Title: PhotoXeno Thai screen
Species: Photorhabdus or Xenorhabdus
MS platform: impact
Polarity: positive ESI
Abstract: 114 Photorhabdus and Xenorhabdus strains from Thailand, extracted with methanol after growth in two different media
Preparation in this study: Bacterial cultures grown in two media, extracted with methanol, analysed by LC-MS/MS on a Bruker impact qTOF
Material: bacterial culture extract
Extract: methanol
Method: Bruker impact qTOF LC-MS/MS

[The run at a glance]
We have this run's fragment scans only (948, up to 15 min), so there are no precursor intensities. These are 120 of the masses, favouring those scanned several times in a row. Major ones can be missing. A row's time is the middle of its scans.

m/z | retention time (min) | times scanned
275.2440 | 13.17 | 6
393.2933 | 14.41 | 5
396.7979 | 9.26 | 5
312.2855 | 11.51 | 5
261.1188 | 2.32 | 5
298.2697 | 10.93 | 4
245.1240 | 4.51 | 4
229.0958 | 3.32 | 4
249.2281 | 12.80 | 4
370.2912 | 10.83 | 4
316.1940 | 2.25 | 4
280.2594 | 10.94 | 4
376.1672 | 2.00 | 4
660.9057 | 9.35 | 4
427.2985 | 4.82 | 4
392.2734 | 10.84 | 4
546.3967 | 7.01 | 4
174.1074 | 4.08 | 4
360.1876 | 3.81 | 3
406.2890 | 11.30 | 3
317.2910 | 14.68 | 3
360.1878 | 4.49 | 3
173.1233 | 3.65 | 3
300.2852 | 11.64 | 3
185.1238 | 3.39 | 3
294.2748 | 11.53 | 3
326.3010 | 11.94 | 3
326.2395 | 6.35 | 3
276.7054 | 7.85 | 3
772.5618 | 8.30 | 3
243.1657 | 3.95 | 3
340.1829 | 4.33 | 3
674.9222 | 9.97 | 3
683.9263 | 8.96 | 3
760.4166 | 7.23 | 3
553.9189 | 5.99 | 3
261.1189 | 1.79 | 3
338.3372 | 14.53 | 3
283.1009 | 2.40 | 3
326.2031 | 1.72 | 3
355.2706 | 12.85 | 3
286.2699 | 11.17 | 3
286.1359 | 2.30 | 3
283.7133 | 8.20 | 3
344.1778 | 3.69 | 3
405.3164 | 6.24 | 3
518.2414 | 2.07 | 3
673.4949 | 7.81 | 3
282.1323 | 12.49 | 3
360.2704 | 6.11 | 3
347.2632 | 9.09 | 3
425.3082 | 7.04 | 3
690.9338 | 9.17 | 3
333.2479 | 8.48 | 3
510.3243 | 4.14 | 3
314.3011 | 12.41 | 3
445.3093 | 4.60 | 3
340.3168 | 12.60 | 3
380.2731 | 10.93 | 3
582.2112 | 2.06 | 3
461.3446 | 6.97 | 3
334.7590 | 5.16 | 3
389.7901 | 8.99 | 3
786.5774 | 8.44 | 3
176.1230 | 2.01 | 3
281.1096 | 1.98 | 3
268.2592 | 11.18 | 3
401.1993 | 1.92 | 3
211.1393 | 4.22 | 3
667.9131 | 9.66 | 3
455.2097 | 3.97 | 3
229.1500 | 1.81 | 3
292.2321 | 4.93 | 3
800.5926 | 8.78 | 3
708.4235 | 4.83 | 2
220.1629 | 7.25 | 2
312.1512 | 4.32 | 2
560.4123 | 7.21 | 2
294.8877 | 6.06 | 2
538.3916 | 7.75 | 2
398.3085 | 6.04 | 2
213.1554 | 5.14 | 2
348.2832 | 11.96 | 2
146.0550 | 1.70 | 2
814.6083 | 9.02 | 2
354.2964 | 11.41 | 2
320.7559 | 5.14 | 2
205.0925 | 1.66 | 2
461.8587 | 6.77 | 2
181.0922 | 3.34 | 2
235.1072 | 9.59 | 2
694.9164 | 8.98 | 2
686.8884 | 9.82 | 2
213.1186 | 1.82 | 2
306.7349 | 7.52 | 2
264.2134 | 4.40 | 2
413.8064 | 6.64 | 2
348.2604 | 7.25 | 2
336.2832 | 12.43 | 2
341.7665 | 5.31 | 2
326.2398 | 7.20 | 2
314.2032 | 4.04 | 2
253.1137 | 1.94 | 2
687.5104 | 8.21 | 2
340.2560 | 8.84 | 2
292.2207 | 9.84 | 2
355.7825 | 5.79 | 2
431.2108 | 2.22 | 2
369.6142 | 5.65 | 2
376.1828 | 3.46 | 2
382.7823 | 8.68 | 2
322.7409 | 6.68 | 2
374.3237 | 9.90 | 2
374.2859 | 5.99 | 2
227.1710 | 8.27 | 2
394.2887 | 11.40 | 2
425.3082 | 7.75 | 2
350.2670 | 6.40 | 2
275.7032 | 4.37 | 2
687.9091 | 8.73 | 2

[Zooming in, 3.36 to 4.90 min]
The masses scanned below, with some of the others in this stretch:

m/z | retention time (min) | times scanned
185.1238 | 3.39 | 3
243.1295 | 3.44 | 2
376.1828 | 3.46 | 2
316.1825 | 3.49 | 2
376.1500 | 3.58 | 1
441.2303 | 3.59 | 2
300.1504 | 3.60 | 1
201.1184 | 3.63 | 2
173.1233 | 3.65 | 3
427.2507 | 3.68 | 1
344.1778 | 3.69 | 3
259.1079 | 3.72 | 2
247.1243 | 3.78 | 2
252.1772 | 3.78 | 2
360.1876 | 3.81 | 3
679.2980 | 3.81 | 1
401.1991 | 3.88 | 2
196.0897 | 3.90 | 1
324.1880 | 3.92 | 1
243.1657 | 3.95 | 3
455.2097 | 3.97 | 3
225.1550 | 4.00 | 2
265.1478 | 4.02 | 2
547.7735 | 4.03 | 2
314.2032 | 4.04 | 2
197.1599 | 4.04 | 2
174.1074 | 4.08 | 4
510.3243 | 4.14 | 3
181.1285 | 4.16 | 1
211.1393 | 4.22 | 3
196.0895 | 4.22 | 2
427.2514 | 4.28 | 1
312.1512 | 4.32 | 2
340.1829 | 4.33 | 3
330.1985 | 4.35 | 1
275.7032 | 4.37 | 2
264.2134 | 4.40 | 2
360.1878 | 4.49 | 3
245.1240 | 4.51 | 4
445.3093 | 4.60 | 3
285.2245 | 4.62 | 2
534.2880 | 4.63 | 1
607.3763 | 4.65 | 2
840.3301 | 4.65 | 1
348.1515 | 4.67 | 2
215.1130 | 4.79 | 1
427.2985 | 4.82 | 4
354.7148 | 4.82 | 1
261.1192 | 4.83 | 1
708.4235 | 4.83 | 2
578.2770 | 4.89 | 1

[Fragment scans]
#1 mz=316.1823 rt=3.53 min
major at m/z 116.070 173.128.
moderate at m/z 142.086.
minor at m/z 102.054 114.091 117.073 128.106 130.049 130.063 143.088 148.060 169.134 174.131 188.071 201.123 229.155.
Ion C14H26N3O5+, likely [M+H]+ of C14H25N3O5; structure open. Confidence 1.00. Likely class: Carboxylic acids and derivatives.
Possible structures for C14H25N3O5 [M+H]+ (probability): Thr-Val-Pro, CC(C)C(NC(=O)C(N)C(C)O)C(=O)N1CCCC1C(=O)O: 0.13; Ser-Ile-Pro, CCC(C)C(NC(=O)C(N)CO)C(=O)N1CCCC1C(=O)O: 0.08; Ser-Leu-Pro, CC(C)CC(NC(=O)C(N)CO)C(=O)N1CCCC1C(=O)O: 0.04; other: 0.75
Peaks: m/z 173.128 C8H17N2O2+; m/z 148.060 C5H10NO4+; m/z 142.086 C7H12NO2+; m/z 130.049 C5H8NO3+; m/z 128.106 C7H14NO+; m/z 116.070 C5H10NO2+; m/z 102.054 C4H8NO2+

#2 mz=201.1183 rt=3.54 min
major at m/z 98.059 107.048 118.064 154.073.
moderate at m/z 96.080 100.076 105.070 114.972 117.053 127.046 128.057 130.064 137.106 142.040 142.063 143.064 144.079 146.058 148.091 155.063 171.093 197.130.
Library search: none. Formula: undetermined.

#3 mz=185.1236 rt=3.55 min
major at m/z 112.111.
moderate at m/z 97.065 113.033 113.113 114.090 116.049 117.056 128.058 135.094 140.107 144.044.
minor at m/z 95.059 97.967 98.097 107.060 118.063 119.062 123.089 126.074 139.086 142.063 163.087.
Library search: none. Formula: undetermined. Small ions: 112.111 C7H14N+.

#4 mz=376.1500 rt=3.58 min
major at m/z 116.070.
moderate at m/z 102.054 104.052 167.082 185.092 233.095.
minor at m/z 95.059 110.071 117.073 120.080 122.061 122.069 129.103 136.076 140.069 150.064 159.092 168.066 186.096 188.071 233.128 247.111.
Ion C15H26N3O6S+, likely [M+H]+ of C15H25N3O6S; structure open. Confidence 0.81. Likely class: Carboxylic acids and derivatives.
Possible structures for C15H25N3O6S [M+H]+ (probability): Glu-Met-Pro, CSCCC(NC(=O)C(N)CCC(=O)O)C(=O)N1CCCC1C(=O)O: 0.43; other: 0.57
Peaks: m/z 233.095 C9H17N2O3S+; m/z 185.092 C8H13N2O3+; m/z 167.082 C8H11N2O2+; m/z 140.069 C7H10NO2+; m/z 136.076 C8H10NO+; m/z 122.069 C6H8N3+; m/z 122.061 C7H8NO+; m/z 116.070 C5H10NO2+; m/z 110.071 C5H8N3+; m/z 104.052 C4H10NS+; m/z 102.054 C4H8NO2+

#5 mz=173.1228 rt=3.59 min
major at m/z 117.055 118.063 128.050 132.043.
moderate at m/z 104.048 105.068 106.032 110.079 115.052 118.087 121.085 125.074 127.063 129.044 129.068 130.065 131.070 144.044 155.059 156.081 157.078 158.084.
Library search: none. Formula: undetermined.

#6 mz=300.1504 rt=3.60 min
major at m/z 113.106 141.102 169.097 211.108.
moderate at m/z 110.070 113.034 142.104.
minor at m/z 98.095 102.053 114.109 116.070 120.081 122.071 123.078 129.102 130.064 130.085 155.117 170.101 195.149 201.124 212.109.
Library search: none. Formula: undetermined. Small ions: 116.070 C5H10NO2+, 113.106 C6H13N2+.

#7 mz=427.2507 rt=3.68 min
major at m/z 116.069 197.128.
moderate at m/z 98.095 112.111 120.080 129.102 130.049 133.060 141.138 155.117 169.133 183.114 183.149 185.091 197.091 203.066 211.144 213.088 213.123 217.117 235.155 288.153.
Ion C20H35N4O6+, likely [M+H]+ of C20H34N4O6; structure open. Confidence 0.77.
Peaks: m/z 288.153 C12H22N3O5+; m/z 217.117 C9H17N2O4+; m/z 213.123 C10H17N2O3+; m/z 211.144 C11H19N2O2+; m/z 203.066 C7H11N2O5+; m/z 197.128 C10H17N2O2+; m/z 197.091 C9H13N2O3+; m/z 185.091 C8H13N2O3+; m/z 183.149 C10H19N2O+; m/z 169.133 C9H17N2O+; m/z 155.117 C8H15N2O+; m/z 141.138 C8H17N2+; m/z 133.060 C4H9N2O3+; m/z 130.049 C5H8NO3+; m/z 120.080 C8H10N+; m/z 116.069 C5H10NO2+; m/z 112.111 C7H14N+; m/z 98.095 C6H12N+

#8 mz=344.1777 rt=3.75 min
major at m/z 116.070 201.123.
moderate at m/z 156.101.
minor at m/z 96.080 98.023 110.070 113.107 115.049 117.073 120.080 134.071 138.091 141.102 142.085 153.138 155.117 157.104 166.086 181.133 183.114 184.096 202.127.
Ion C15H26N3O6+, likely [M+H]+ of C15H25N3O6; structure open. Confidence 0.85. Likely class: Carboxylic acids and derivatives.
Possible structures for C15H25N3O6 [M+H]+ (probability): Asp-Ile-Pro, CCC(C)C(NC(=O)C(N)CC(=O)O)C(=O)N1CCCC1C(=O)O: 0.28; Asp-Leu-Pro, CC(C)CC(NC(=O)C(N)CC(=O)O)C(=O)N1CCCC1C(=O)O: 0.05; other: 0.67
Peaks: m/z 201.123 C9H17N2O3+; m/z 181.133 C10H17N2O+; m/z 156.101 C8H14NO2+; m/z 141.102 C7H13N2O+; m/z 116.070 C5H10NO2+

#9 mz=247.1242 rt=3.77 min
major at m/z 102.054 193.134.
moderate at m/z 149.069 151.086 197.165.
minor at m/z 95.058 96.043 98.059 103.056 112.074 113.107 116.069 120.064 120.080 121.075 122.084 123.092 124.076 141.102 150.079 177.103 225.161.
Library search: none. Formula: undetermined. Small ions: 123.092 C7H11N2+, 120.064 C4H10NO3+.

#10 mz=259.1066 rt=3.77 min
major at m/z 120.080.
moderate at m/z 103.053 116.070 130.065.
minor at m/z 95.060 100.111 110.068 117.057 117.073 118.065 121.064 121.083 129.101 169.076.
Composition C14H15N2O3+; not identified further. A better scan would help confirm this. Confidence 0.95.
Peaks: m/z 130.065 C9H8N+; m/z 120.080 C8H10N+; m/z 116.070 C5H10NO2+; m/z 103.053 C8H7+

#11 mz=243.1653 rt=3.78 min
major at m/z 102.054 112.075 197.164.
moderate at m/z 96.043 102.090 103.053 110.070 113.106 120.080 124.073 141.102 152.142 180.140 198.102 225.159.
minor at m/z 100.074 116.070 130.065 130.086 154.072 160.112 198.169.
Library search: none. Formula: undetermined.

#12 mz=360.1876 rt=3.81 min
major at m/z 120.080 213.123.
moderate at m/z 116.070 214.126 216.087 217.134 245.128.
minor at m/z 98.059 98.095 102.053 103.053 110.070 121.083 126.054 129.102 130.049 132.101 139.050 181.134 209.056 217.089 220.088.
Likely Phe-Pro-Pro, NC(Cc1ccccc1)C(=O)N1CCCC1C(=O)N1CCCC1C(=O)O or a close isomer (C19H25N3O4, [M+H]+). Confidence 0.74. Likely class: Polypeptides.
Peaks: m/z 245.128 C14H17N2O2+; m/z 217.134 C13H17N2O+; m/z 213.123 C10H17N2O3+; m/z 209.056 C9H9N2O4+; m/z 181.134 C10H17N2O+; m/z 139.050 C6H7N2O2+; m/z 132.101 C6H14NO2+; m/z 130.049 C5H8NO3+; m/z 126.054 C6H8NO2+; m/z 120.080 C8H10N+; m/z 116.070 C5H10NO2+; m/z 110.070 C5H8N3+; m/z 103.053 C8H7+; m/z 102.053 C4H8NO2+; m/z 98.059 C5H8NO+

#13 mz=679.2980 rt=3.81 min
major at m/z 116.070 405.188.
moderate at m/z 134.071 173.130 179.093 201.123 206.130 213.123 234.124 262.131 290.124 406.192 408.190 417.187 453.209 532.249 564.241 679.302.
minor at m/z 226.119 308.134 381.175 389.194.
Tentative composition C29H43N8O11+. Confidence 0.51.
Peaks: m/z 213.123 C10H17N2O3+; m/z 201.123 C9H17N2O3+; m/z 134.071 C7H8N3+; m/z 116.070 C5H10NO2+

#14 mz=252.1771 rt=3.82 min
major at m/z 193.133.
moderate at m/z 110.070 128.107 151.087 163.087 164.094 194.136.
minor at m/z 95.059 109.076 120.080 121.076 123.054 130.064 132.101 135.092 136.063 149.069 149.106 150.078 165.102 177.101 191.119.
Tentative composition C12H22N5O+. A better scan would help confirm this. Confidence 0.65.
Possible structures for C12H21N5O [M+H]+ (probability): CC(C)C1C(=O)C(CCCNC(=N)N)=NC=C1N: 0.12; CCC(C)c1ncc(CCCNC(=N)N)[nH]c1=O (in silico): 0.05; Arglecin, CC(C)Cc1ncc(CCCNC(=N)N)[nH]c1=O: 0.04; other: 0.79
Peaks: m/z 193.133 C11H17N2O+ loss of CH5N3; m/z 177.101 C10H13N2O+ loss of C2H9N3; m/z 165.102 C9H13N2O+ loss of C3H9N3; m/z 163.087 C9H11N2O+ loss of C3H11N3; m/z 151.087 C8H11N2O+; m/z 149.069 C8H9N2O+; m/z 135.092 C8H11N2+; m/z 128.107 C7H14NO+; m/z 123.054 C6H7N2O+; m/z 121.076 C7H9N2+; m/z 120.080 C8H10N+; m/z 110.070 C5H8N3+

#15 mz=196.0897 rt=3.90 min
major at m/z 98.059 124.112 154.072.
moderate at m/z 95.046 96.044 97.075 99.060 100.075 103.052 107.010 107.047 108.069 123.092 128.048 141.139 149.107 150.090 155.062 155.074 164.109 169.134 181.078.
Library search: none. Formula: undetermined. Small ions: 123.092 C7H11N2+.

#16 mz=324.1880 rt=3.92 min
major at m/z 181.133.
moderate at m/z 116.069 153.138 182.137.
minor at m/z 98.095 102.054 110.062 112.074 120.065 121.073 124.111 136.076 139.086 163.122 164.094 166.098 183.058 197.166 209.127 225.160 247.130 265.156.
Tentative composition C16H26N3O4+. A better scan would help confirm this. Confidence 0.70.
Peaks: m/z 181.133 C10H17N2O+; m/z 163.122 C10H15N2+; m/z 153.138 C9H17N2+; m/z 139.086 C7H11N2O+; m/z 124.111 C8H14N+; m/z 116.069 C5H10NO2+; m/z 102.054 C4H8NO2+

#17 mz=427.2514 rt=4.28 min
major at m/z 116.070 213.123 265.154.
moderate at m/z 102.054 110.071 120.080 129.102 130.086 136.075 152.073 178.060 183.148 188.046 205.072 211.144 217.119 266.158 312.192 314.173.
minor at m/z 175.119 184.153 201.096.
Ion C20H35N4O6+, likely [M+H]+ of C20H34N4O6; structure open. Confidence 0.96.
Peaks: m/z 314.173 C19H24NO3+; m/z 312.192 C15H26N3O4+; m/z 213.123 C10H17N2O3+; m/z 211.144 C11H19N2O2+; m/z 205.072 C9H9N4O2+; m/z 201.096 C7H13N4O3+; m/z 183.148 C10H19N2O+; m/z 178.060 C8H8N3O2+; m/z 175.119 C6H15N4O2+; m/z 136.075 C8H10NO+; m/z 130.086 C6H12NO2+; m/z 120.080 C8H10N+; m/z 116.070 C5H10NO2+; m/z 110.071 C5H8N3+; m/z 102.054 C4H8NO2+

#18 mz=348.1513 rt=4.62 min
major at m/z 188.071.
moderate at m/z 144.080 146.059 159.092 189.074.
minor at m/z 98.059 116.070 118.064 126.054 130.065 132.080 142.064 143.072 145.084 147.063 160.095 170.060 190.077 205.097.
Ion C17H22N3O5+, likely [M+H]+ of C17H21N3O5; structure open. Confidence 0.99. Likely class: Carboxylic acids and derivatives.
Peaks: m/z 205.097 C11H13N2O2+; m/z 188.071 C11H10NO2+; m/z 170.060 C11H8NO+; m/z 159.092 C10H11N2+; m/z 146.059 C9H8NO+; m/z 144.080 C10H10N+; m/z 132.080 C9H10N+; m/z 118.064 C8H8N+; m/z 116.070 C5H10NO2+

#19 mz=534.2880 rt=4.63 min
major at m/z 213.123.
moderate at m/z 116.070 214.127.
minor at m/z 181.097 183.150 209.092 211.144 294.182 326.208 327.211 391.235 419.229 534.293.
Ion C26H40N5O7+, likely [M+H]+ of C26H39N5O7; structure open. Confidence 0.95.
Peaks: m/z 534.293 precursor; m/z 213.123 C10H17N2O3+; m/z 209.092 C10H13N2O3+; m/z 181.097 C9H13N2O2+; m/z 116.070 C5H10NO2+

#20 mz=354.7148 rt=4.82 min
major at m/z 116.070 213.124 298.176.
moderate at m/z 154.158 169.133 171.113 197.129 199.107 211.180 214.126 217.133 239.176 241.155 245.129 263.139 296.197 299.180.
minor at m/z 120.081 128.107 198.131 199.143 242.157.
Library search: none. Formula: undetermined. Small ions: 154.158 C10H20N+, 116.070 C5H10NO2+.

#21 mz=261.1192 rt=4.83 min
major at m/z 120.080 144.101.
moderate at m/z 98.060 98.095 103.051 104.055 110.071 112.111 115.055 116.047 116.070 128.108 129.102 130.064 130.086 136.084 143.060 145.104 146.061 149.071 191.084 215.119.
Tentative composition C14H17N2O3+. A better scan would help confirm this. Confidence 0.71.
Possible structures for C14H16N2O3 [M+H]+ (probability): cyclo(Phe-4-Hyp), O=C1C(Cc2ccccc2)N=C(O)C2CC(O)CN12: 0.34; cyclo(-L-Phe-D-6-Hyp), O=C1C(Cc2ccccc2)N=C(O)C2(O)CCCN12: 0.08; 3S-hydroxylcyclo(S-Pro-S-Phe), O=C1NC(Cc2ccccc2)C(=O)N2C(O)CCC12: 0.04; other: 0.54
Peaks: m/z 215.119 C13H15N2O+ loss of CH2O2; m/z 149.071 C8H9N2O+; m/z 146.061 C9H8NO+; m/z 143.060 C9H7N2+; m/z 130.086 C6H12NO2+; m/z 130.064 C9H8N+; m/z 120.080 C8H10N+; m/z 116.070 C5H10NO2+; m/z 116.047 C8H6N+; m/z 115.055 C9H7+; m/z 103.051 C3H7N2O2+; m/z 98.095 C6H12N+; m/z 98.060 C5H8NO+

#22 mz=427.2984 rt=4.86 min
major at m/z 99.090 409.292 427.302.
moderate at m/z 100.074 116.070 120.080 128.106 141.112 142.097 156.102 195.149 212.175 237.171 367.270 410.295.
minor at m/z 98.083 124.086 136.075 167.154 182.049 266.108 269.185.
Likely leupeptin, CC(=O)NC(CC(C)C)C(=O)NC(CC(C)C)C(=O)NC(C=O)CCCNC(=N)N or a close isomer (C20H38N6O4, [M+H]+). Confidence 0.79.
Possible structures for C20H38N6O4 [M+H]+ (probability): leupeptin, CC(=O)NC(CC(C)C)C(=O)NC(CC(C)C)C(=O)NC(C=O)CCCNC(=N)N: 0.24; Acetyl-leucyl-isoleucyl-argininal, CCC(C)C(NC(=O)C(CC(C)C)NC(C)=O)C(=O)NC(C=O)CCCNC(=N)N: 0.03; other: 0.73
Peaks: m/z 427.302 precursor; m/z 409.292 C20H37N6O3+ loss of H2O; m/z 367.270 C19H35N4O3+ loss of CH4N2O; m/z 237.171 C12H21N4O+; m/z 212.175 C11H22N3O+; m/z 195.149 C11H19N2O+; m/z 167.154 C10H19N2+; m/z 156.102 C8H14NO2+; m/z 142.097 C6H12N3O+; m/z 141.112 C6H13N4+; m/z 136.075 C8H10NO+; m/z 128.106 C7H14NO+; m/z 124.086 C6H10N3+; m/z 120.080 C8H10N+; m/z 116.070 C5H10NO2+; m/z 100.074 C5H10NO+; m/z 99.090 C5H11N2+

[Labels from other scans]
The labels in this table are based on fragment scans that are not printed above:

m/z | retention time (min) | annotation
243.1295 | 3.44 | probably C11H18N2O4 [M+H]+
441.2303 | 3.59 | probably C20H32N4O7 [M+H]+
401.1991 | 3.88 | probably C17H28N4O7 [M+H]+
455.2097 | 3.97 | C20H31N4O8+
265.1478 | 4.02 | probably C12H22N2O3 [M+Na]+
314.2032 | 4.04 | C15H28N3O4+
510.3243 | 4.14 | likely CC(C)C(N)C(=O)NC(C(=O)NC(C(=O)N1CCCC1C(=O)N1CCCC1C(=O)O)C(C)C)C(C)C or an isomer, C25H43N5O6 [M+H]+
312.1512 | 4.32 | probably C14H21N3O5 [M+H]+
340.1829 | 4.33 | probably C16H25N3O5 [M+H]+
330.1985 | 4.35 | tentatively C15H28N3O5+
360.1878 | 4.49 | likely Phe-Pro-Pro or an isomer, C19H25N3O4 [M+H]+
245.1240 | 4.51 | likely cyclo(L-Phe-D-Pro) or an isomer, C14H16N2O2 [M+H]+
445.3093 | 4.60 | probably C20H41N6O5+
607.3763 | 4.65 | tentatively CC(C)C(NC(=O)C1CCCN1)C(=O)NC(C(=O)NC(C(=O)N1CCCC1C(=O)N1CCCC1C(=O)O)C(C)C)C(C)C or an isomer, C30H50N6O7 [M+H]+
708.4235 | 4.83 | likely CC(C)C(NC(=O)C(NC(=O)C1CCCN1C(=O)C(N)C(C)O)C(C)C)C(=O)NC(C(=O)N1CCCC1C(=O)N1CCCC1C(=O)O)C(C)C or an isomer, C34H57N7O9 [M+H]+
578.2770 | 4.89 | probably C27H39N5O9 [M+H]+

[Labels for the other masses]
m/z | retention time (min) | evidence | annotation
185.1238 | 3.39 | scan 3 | unlabelled
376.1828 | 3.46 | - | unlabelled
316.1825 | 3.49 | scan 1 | probably C14H25N3O5 [M+H]+
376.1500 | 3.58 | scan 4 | probably C15H25N3O6S [M+H]+
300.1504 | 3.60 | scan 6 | unlabelled
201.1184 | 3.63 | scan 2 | unlabelled
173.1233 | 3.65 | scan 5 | unlabelled
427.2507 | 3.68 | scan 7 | probably C20H34N4O6 [M+H]+
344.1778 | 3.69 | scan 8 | probably C15H25N3O6 [M+H]+
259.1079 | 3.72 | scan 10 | probably C14H15N2O3+
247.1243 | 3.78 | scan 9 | unlabelled
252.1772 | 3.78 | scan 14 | tentatively C12H22N5O+
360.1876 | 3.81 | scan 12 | likely Phe-Pro-Pro or an isomer, C19H25N3O4 [M+H]+
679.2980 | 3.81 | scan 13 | tentatively C29H43N8O11+
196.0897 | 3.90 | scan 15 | unlabelled
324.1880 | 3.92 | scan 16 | tentatively C16H26N3O4+
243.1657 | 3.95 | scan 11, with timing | probably [M+H]+ of the molecule that gives 265.1478 (C12H22N2O3)
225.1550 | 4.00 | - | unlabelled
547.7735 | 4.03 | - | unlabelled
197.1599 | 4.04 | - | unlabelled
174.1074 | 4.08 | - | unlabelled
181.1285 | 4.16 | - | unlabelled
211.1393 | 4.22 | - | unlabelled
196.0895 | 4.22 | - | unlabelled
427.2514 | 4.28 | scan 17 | probably C20H34N4O6 [M+H]+
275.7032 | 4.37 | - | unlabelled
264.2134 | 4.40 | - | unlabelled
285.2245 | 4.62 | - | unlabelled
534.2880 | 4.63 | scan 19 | probably C26H39N5O7 [M+H]+
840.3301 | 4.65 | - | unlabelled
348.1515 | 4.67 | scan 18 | probably C17H21N3O5 [M+H]+
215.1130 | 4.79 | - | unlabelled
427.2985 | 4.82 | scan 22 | likely leupeptin or an isomer, C20H38N6O4 [M+H]+
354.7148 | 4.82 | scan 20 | unlabelled
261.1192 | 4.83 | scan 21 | tentatively C14H17N2O3+

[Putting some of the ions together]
- At 4.02 min, 2 masses probably come from one molecule, C12H22N2O3: 265.1478 [M+Na]+ and 243.1657 [M+H]+.